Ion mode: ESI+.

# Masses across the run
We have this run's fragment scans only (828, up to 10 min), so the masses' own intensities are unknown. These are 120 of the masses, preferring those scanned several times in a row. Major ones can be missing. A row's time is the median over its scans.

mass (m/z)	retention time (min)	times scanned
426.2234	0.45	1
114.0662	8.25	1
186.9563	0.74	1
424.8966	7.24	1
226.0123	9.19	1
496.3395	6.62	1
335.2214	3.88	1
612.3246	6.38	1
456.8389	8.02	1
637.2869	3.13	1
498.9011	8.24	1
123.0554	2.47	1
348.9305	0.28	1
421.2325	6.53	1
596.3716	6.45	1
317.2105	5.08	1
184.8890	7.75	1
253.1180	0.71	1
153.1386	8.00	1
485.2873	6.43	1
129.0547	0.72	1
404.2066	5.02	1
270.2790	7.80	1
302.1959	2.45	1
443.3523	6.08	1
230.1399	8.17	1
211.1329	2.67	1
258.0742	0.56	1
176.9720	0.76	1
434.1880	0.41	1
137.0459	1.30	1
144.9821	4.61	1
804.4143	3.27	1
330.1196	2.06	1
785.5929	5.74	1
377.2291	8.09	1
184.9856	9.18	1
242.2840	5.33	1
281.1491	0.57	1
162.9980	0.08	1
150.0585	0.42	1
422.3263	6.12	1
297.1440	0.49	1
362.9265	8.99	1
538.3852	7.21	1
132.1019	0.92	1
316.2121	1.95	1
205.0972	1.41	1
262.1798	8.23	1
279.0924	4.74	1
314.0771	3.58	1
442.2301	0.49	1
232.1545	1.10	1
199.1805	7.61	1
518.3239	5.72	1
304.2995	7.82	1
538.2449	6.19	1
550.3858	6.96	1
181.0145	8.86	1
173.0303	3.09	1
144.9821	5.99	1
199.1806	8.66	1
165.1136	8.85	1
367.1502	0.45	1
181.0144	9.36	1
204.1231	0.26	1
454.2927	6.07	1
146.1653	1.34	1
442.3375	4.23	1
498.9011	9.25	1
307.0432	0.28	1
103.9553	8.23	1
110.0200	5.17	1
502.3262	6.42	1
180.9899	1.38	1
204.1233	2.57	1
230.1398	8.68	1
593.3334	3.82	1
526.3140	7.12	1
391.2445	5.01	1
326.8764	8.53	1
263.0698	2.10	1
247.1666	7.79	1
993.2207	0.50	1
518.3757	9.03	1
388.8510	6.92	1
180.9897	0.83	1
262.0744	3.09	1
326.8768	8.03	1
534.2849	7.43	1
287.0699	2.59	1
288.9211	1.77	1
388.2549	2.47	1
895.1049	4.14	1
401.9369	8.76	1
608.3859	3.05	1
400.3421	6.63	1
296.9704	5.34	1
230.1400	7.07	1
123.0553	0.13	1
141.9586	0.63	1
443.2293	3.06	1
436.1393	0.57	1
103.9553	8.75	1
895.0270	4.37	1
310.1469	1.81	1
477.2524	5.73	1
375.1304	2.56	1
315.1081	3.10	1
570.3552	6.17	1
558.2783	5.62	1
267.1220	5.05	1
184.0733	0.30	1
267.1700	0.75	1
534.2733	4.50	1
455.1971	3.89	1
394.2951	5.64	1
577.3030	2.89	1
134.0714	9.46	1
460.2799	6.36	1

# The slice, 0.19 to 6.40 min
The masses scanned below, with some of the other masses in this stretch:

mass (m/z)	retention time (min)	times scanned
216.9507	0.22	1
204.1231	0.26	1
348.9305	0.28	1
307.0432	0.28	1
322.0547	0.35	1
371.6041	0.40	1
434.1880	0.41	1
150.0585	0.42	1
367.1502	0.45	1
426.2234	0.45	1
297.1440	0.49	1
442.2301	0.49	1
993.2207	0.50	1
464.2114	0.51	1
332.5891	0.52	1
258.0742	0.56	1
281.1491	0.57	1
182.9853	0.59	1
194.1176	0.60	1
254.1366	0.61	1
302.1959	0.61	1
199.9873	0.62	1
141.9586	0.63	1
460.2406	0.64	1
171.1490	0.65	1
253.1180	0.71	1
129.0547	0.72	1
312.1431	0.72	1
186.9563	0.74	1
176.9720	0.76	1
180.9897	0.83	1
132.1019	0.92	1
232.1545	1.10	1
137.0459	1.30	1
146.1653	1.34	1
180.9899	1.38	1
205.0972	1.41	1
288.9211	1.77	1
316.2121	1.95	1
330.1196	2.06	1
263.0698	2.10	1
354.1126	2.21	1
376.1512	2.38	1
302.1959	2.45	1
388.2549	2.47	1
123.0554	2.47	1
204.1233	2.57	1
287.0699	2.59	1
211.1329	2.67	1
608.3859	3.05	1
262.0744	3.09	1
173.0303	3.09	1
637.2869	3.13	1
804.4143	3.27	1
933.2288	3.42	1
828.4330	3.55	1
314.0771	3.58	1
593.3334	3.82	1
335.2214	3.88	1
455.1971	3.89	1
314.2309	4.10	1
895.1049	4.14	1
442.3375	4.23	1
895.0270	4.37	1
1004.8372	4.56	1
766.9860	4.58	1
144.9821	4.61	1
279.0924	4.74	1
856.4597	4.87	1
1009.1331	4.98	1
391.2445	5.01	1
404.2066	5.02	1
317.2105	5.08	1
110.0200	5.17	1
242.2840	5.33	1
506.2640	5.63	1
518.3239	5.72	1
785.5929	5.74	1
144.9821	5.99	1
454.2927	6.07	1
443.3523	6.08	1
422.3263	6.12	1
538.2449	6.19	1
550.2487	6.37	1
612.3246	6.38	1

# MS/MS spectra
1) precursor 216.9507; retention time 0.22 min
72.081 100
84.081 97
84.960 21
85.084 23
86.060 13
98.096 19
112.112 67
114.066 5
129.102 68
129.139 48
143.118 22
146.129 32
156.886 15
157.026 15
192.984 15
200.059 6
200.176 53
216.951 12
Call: No confident formula. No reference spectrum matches.

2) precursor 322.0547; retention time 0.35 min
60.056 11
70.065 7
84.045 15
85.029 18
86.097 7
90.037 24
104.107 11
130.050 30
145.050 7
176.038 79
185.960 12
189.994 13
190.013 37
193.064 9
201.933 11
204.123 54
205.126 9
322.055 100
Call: Mass differences fit C5H8O4 to 190.013. By mass alone: 145.050 C6H9O4+, 130.050 C5H8NO3+, 104.107 C5H14NO+, 86.097 C5H12N+, 85.029 C4H5O2+, 84.045 C4H6NO+, 70.065 C4H8N+. Possible markers: 84.045 (glutamate or glutamine fragment). No confident formula. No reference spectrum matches.

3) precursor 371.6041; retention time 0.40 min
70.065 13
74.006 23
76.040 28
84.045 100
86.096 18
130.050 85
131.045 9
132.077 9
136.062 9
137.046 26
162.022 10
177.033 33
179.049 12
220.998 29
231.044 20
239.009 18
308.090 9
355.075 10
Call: By mass alone: 137.046 C5H5N4O+, 136.062 C5H6N5+, 130.050 C5H8NO3+, 86.096 C5H12N+, 84.045 C4H6NO+, 76.040 C2H6NO2+, 70.065 C4H8N+. Possible markers: 86.096 (leucine or isoleucine immonium), 84.045 (glutamate or glutamine fragment). No confident formula. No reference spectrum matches.

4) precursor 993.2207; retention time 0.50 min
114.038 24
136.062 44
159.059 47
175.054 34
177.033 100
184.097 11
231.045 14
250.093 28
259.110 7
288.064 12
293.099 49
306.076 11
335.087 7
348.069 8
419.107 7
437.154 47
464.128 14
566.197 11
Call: By mass alone: 136.062 C5H6N5+. Possible markers: 136.062 (protonated adenine). No confident formula. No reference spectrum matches.

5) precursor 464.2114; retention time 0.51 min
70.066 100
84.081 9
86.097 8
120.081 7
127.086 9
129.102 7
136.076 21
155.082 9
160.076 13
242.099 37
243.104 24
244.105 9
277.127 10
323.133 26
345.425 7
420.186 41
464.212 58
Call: Ion C19H31N5NaO7+, likely [M+Na]+ of C19H31N5O7; structure open. This scan alone may not settle the call.
Peak assignments:
  m/z 464.212 C19H31N5NaO7+ (precursor)
  m/z 420.186 C17H27N5NaO6+
  m/z 323.133 C12H20N4NaO5+
  m/z 160.076 C10H10NO+
  m/z 155.082 C7H11N2O2+
  m/z 136.076 C8H10NO+
  m/z 129.102 C6H13N2O+
  m/z 127.086 C6H11N2O+
  m/z 120.081 C8H10N+
  m/z 86.097 C5H12N+
  m/z 84.081 C5H10N+
  m/z 70.066 C4H8N+

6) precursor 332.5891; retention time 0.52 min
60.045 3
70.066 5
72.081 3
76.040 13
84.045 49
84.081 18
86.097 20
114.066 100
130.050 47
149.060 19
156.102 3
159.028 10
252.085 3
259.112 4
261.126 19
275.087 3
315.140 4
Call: By mass alone: 130.050 C5H8NO3+, 114.066 C4H8N3O+, 86.097 C5H12N+, 84.081 C5H10N+, 84.045 C4H6NO+, 76.040 C2H6NO2+, 70.066 C4H8N+. Possible markers: 86.097 (leucine or isoleucine immonium), 84.081 (lysine or pipecolate immonium), 84.045 (glutamate or glutamine fragment). No confident formula. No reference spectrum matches.

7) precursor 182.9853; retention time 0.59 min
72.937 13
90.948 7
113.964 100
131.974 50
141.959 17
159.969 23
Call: Reads as inorganic or metal-containing ion.

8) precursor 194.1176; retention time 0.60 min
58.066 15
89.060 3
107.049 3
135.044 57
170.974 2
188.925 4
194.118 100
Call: Tentatively (4-carboxyphenyl)methyl-trimethylazanium, C[N+](C)(C)Cc1ccc(C(=O)O)cc1 (C11H16NO2, [M]+).
Peak assignments:
  m/z 194.118 C11H16NO2+ (precursor)
  m/z 135.044 C8H7O2+
  m/z 107.049 C7H7O+
  m/z 58.066 C3H8N+
Candidates for C11H16NO2 [M]+, with the chance of each:
  (4-carboxyphenyl)methyl-trimethylazanium, C[N+](C)(C)Cc1ccc(C(=O)O)cc1: 0.57
  (3-carboxyphenyl)methyl-trimethylazanium, C[N+](C)(C)Cc1cccc(C(=O)O)c1: 0.06
  not listed: 0.37

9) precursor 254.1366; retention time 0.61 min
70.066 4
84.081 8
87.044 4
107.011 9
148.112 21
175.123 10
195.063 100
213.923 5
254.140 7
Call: Ion formula probably C11H21NNaO4+.
Peak assignments:
  m/z 195.063 C8H12NaO4+
  m/z 148.112 C10H14N+
  m/z 107.011 C4H4NaO2+
  m/z 84.081 C5H10N+
  m/z 70.066 C4H8N+

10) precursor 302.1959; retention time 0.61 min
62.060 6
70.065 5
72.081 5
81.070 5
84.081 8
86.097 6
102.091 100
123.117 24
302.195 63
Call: Tentatively CC1(C)CC(OC(=O)CCC(=O)O)CC(C)(C)N1CCO (C15H27NO5, [M+H]+).
Peak assignments:
  m/z 302.195 C15H28NO5+ (precursor)
  m/z 123.117 C9H15+
  m/z 102.091 C5H12NO+
  m/z 86.097 C5H12N+
  m/z 84.081 C5H10N+
  m/z 81.070 C6H9+
  m/z 72.081 C4H10N+
  m/z 70.065 C4H8N+
  m/z 62.060 C2H8NO+
Candidates for C15H27NO5 [M+H]+, with the chance of each:
  CC1(C)CC(OC(=O)CCC(=O)O)CC(C)(C)N1CCO: 0.64
  CC1(C)CC(O)CC(C)(C)N1CCOC(=O)CCC(=O)O: 0.05
  CCON1C(C)(C)CC(OC(=O)CCC(=O)O)CC1(C)C: 0.04
  CC(O)N1C(C)(C)CC(OC(=O)CCC(=O)O)CC1(C)C: 0.03
  not listed: 0.24

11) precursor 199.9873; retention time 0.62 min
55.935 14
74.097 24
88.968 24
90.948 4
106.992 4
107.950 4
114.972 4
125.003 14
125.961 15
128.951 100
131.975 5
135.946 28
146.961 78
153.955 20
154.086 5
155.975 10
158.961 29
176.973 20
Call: Reads as inorganic or metal-containing ion.

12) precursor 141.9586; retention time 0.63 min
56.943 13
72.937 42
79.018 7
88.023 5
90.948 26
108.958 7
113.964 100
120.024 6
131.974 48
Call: Reads as inorganic or metal-containing ion.

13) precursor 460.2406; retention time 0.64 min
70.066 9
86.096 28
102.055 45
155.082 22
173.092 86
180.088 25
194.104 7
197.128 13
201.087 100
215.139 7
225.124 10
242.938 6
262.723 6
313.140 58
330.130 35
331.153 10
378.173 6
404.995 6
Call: Ion formula probably C19H34N5O8+.
Peak assignments:
  m/z 331.153 C17H21N3O4+•
  m/z 330.130 C13H20N3O7+
  m/z 313.140 C14H21N2O6+
  m/z 225.124 C11H17N2O3+
  m/z 215.139 C10H19N2O3+
  m/z 201.087 C8H13N2O4+
  m/z 197.128 C10H17N2O2+
  m/z 194.104 C8H12N5O+
  m/z 180.088 C7H10N5O+
  m/z 173.092 C7H13N2O3+
  m/z 155.082 C7H11N2O2+
  m/z 102.055 C4H8NO2+
  m/z 86.096 C5H12N+
  m/z 70.066 C4H8N+

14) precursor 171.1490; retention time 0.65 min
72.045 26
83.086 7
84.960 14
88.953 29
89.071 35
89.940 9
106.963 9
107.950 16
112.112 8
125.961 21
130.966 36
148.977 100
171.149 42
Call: Ion formula probably C9H19N2O+. Some main peaks are unassigned, so the spectrum may be mixed.

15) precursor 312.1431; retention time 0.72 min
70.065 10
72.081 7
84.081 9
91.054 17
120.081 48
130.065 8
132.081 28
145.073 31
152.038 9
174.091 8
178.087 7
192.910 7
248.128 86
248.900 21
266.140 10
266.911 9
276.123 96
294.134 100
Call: Ion formula probably C15H22NO6+. This scan alone may not settle the call.
Peak assignments:
  m/z 294.134 C15H20NO5+
  m/z 276.123 C15H18NO4+
  m/z 266.140 C14H20NO4+
  m/z 248.128 C14H18NO3+
  m/z 178.087 C10H12NO2+
  m/z 174.091 C11H12NO+
  m/z 132.081 C9H10N+
  m/z 130.065 C9H8N+
  m/z 120.081 C8H10N+
  m/z 91.054 C7H7+
  m/z 84.081 C5H10N+
  m/z 72.081 C4H10N+
  m/z 70.065 C4H8N+

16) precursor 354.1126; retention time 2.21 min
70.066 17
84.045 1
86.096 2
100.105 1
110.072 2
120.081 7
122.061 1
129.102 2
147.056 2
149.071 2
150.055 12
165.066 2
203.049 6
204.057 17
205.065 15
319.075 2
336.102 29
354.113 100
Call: Mass differences fit H2O to 336.102. By mass alone: 129.102 C6H13N2O+, 120.081 C8H10N+, 110.072 C5H8N3+, 86.096 C5H12N+, 70.066 C4H8N+. Possible markers: 120.081 (phenylalanine immonium), 70.066 (proline immonium). Tentative formulas, best first: C15H20N3O5S+, score 0.19. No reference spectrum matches.

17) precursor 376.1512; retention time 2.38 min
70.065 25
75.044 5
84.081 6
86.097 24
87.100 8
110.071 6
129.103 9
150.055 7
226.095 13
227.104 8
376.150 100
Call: By mass alone: 129.103 C6H13N2O+, 110.071 C5H8N3+, 86.097 C5H12N+, 84.081 C5H10N+, 75.044 C3H7O2+, 70.065 C4H8N+. Possible markers: 110.071 (histidine immonium), 86.097 (leucine or isoleucine immonium), 84.081 (lysine or pipecolate immonium). Tentative formulas, best first: C18H22N3O6+, score 0.13. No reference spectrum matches.

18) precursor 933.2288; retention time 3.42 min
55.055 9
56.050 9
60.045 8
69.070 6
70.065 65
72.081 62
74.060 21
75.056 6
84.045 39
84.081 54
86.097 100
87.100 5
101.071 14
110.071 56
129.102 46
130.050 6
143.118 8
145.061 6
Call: By mass alone: 145.061 C5H9N2O3+, 143.118 C7H15N2O+, 130.050 C5H8NO3+, 129.102 C6H13N2O+, 110.071 C5H8N3+, 101.071 C4H9N2O+, 86.097 C5H12N+, 84.081 C5H10N+, 84.045 C4H6NO+, 75.056 C2H7N2O+, 74.060 C3H8NO+, 72.081 C4H10N+, 70.065 C4H8N+, 69.070 C5H9+, 60.045 C2H6NO+, 56.050 C3H6N+, 55.055 C4H7+. Possible markers: 110.071 (histidine immonium), 86.097 (leucine or isoleucine immonium), 84.081 (lysine or pipecolate immonium). No confident formula. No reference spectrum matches.

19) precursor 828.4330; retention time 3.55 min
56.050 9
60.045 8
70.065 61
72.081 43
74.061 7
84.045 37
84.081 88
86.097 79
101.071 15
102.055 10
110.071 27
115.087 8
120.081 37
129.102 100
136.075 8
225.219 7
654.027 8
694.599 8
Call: By mass alone: 129.102 C6H13N2O+, 120.081 C8H10N+, 115.087 C5H11N2O+, 110.071 C5H8N3+, 102.055 C4H8NO2+, 101.071 C4H9N2O+, 86.097 C5H12N+, 84.081 C5H10N+, 84.045 C4H6NO+, 74.061 C3H8NO+, 72.081 C4H10N+, 70.065 C4H8N+, 60.045 C2H6NO+, 56.050 C3H6N+. Possible markers: 120.081 (phenylalanine immonium), 110.071 (histidine immonium), 86.097 (leucine or isoleucine immonium). No confident formula. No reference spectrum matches.

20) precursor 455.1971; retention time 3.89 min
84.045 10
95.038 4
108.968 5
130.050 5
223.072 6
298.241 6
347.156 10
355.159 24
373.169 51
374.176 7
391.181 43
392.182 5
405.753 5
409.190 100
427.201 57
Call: Mass differences fit CH2O2 + H2O to 391.181. Tentative formulas, best first: C28H27N2O4+, score 0.77. Top candidate: [M+H]+ of C28H26N2O4. Assuming C28H27N2O4+: fragments: 427.201 C27H27N2O3+, 409.190 C27H25N2O2+, 391.181 C27H23N2O+, 374.176 C24H24NO3+, 347.156 C25H19N2+, 223.072 C10H11N2O4+, 130.050 C5H8NO3+, 84.045 C4H6NO+. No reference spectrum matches.

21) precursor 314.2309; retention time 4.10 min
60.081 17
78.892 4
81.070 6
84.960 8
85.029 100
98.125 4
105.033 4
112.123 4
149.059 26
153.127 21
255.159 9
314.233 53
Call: Ion formula probably C17H32NO4+. Class: Fatty Acyls.
Peak assignments:
  m/z 314.233 C17H32NO4+ (precursor)
  m/z 255.159 C14H23O4+
  m/z 153.127 C10H17O+
  m/z 149.059 C9H9O2+
  m/z 105.033 C7H5O+
  m/z 85.029 C4H5O2+
  m/z 81.070 C6H9+
  m/z 60.081 C3H10N+

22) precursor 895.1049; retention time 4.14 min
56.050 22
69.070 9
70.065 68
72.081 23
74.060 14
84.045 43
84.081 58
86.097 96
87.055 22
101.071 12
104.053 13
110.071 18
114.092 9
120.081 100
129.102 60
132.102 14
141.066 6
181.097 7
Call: By mass alone: 141.066 C6H9N2O2+, 132.102 C6H14NO2+, 129.102 C6H13N2O+, 120.081 C8H10N+, 114.092 C6H12NO+, 110.071 C5H8N3+, 101.071 C4H9N2O+, 87.055 C3H7N2O+, 86.097 C5H12N+, 84.081 C5H10N+, 84.045 C4H6NO+, 74.060 C3H8NO+, 72.081 C4H10N+, 70.065 C4H8N+, 69.070 C5H9+, 56.050 C3H6N+. Possible markers: 120.081 (phenylalanine immonium), 110.071 (histidine immonium), 86.097 (leucine or isoleucine immonium). No confident formula. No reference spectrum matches.

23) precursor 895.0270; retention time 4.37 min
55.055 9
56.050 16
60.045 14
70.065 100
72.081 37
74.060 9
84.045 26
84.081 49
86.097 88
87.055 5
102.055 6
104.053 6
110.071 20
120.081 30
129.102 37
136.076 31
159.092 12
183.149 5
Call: By mass alone: 159.092 C10H11N2+, 136.076 C8H10NO+, 129.102 C6H13N2O+, 120.081 C8H10N+, 110.071 C5H8N3+, 102.055 C4H8NO2+, 86.097 C5H12N+, 84.081 C5H10N+, 84.045 C4H6NO+, 74.060 C3H8NO+, 72.081 C4H10N+, 70.065 C4H8N+, 60.045 C2H6NO+, 56.050 C3H6N+, 55.055 C4H7+. Possible markers: 136.076 (tyrosine immonium), 120.081 (phenylalanine immonium), 110.071 (histidine immonium). No confident formula. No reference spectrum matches.

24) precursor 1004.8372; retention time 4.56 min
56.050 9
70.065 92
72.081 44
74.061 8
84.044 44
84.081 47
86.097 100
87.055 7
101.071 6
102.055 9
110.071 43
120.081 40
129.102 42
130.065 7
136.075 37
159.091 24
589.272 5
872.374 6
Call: By mass alone: 159.091 C10H11N2+, 136.075 C8H10NO+, 130.065 C9H8N+, 129.102 C6H13N2O+, 120.081 C8H10N+, 110.071 C5H8N3+, 102.055 C4H8NO2+, 101.071 C4H9N2O+, 87.055 C3H7N2O+, 86.097 C5H12N+, 84.081 C5H10N+, 84.044 C4H6NO+, 74.061 C3H8NO+, 72.081 C4H10N+, 70.065 C4H8N+, 56.050 C3H6N+. Possible markers: 159.091 (tryptophan immonium), 136.075 (tyrosine immonium), 120.081 (phenylalanine immonium). No confident formula. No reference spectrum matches.

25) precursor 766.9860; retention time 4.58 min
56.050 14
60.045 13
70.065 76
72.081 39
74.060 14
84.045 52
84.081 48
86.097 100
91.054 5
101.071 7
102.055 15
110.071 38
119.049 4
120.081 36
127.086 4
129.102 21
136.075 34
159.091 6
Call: By mass alone: 159.091 C10H11N2+, 129.102 C6H13N2O+, 120.081 C8H10N+, 110.071 C5H8N3+, 102.055 C4H8NO2+, 101.071 C4H9N2O+, 86.097 C5H12N+, 84.081 C5H10N+, 84.045 C4H6NO+, 74.060 C3H8NO+, 72.081 C4H10N+, 70.065 C4H8N+, 60.045 C2H6NO+, 56.050 C3H6N+. Possible markers: 120.081 (phenylalanine immonium), 110.071 (histidine immonium), 86.097 (leucine or isoleucine immonium). No confident formula. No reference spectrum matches.

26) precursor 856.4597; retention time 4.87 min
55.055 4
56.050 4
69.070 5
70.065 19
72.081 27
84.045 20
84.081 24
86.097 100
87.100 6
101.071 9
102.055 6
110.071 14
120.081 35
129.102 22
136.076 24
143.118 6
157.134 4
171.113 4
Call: By mass alone: 143.118 C7H15N2O+, 136.076 C8H10NO+, 129.102 C6H13N2O+, 120.081 C8H10N+, 110.071 C5H8N3+, 102.055 C4H8NO2+, 101.071 C4H9N2O+, 86.097 C5H12N+, 84.081 C5H10N+, 84.045 C4H6NO+, 72.081 C4H10N+, 70.065 C4H8N+, 69.070 C5H9+. Possible markers: 136.076 (tyrosine immonium), 120.081 (phenylalanine immonium), 86.097 (leucine or isoleucine immonium). No confident formula. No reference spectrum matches.

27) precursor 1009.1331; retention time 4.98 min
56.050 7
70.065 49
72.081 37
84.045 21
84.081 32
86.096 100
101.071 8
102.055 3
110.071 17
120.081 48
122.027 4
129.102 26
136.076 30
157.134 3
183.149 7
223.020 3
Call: By mass alone: 136.076 C8H10NO+, 129.102 C6H13N2O+, 120.081 C8H10N+, 110.071 C5H8N3+, 101.071 C4H9N2O+, 86.096 C5H12N+, 84.081 C5H10N+, 84.045 C4H6NO+, 72.081 C4H10N+, 70.065 C4H8N+. Possible markers: 136.076 (tyrosine immonium), 120.081 (phenylalanine immonium), 110.071 (histidine immonium). No confident formula. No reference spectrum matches.

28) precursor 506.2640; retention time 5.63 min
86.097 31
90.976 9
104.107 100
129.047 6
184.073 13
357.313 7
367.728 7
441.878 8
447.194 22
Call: Tentatively the lipid LPC 14:0 (C22H46NO7P, [M+K]+). Another ion of the same compound would help confirm this.
Peak assignments:
  m/z 104.107 C5H14NO+
  m/z 86.097 C5H12N+

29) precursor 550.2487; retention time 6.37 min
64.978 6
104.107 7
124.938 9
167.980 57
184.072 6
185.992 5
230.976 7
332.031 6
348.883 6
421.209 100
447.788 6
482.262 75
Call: By mass alone: 104.107 C5H14NO+. No confident formula. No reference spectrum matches.

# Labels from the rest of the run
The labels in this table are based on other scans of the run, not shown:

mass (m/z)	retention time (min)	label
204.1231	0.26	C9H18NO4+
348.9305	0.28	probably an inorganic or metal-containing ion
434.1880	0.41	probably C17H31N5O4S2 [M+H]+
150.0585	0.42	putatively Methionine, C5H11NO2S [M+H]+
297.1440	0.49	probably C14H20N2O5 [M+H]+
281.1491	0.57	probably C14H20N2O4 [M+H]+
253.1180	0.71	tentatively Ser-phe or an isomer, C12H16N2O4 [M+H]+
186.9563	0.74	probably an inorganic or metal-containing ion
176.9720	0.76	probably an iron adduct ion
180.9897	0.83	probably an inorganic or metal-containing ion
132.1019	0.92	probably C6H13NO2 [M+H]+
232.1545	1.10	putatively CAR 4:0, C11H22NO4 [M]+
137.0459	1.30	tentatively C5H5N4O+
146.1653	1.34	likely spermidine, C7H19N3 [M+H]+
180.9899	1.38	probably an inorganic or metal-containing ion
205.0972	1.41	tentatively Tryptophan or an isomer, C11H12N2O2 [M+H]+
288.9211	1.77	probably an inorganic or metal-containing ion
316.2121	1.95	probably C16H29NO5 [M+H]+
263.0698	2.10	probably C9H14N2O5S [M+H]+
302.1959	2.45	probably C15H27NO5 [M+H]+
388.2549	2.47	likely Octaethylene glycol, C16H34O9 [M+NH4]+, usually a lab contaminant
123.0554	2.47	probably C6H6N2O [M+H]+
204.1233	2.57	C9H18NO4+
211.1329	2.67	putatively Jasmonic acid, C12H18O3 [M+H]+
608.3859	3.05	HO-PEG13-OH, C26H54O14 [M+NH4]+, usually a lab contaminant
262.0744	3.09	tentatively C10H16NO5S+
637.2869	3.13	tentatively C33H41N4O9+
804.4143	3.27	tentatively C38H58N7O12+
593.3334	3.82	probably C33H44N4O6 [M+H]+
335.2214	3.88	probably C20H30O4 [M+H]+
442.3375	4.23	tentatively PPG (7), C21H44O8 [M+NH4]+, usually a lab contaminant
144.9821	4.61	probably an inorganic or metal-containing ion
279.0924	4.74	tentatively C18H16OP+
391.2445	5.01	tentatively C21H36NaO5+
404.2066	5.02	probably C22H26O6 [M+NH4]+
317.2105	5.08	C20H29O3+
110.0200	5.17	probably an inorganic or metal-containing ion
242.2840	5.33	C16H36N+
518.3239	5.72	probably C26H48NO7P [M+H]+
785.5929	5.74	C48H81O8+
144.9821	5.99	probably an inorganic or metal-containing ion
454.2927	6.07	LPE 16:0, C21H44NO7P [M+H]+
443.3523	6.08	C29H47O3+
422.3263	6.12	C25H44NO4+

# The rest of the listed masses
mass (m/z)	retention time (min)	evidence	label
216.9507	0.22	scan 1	unknown
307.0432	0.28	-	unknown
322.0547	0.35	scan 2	unknown
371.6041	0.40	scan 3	unknown
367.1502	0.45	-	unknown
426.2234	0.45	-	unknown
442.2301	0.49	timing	probably [M+H]+ of the molecule that gives 464.2114 (C19H31N5O7)
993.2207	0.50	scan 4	unknown
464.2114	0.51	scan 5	probably C19H31N5O7 [M+Na]+
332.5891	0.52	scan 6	unknown
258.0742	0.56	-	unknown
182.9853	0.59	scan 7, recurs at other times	probably an inorganic or metal-containing ion (perhaps background, or a peak's tail)
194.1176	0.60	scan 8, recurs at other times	tentatively (4-carboxyphenyl)methyl-trimethylazanium, C11H16NO2 [M]+, usually a lab contaminant (perhaps background, or a peak's tail)
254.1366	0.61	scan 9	tentatively C11H21NNaO4+
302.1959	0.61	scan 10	tentatively CC1(C)CC(OC(=O)CCC(=O)O)CC(C)(C)N1CCO, C15H27NO5 [M+H]+, usually a lab contaminant
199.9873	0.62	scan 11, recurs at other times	probably an inorganic or metal-containing ion (perhaps background, or a peak's tail)
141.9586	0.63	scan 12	probably an inorganic or metal-containing ion
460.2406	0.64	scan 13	tentatively C19H34N5O8+
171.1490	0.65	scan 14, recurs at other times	tentatively C9H19N2O+ (the spectrum may be mixed) (perhaps background, or a peak's tail)
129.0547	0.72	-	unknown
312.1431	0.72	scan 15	tentatively C15H22NO6+
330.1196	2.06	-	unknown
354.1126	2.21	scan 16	unknown
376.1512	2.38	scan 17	unknown
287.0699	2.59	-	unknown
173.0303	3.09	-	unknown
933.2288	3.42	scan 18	unknown
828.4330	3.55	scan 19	unknown
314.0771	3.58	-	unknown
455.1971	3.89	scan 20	unknown
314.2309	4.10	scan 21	tentatively C17H32NO4+
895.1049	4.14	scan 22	unknown
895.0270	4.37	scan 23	unknown
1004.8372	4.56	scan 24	unknown
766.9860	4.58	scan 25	unknown
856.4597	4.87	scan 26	unknown
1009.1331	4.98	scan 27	unknown
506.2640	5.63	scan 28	tentatively LPC 14:0, C22H46NO7P [M+K]+
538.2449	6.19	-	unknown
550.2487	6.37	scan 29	unknown
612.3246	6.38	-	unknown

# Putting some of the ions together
- At 0.51 min, 2 masses probably come from one molecule, C19H31N5O7: 464.2114 [M+Na]+ and 442.2301 [M+H]+.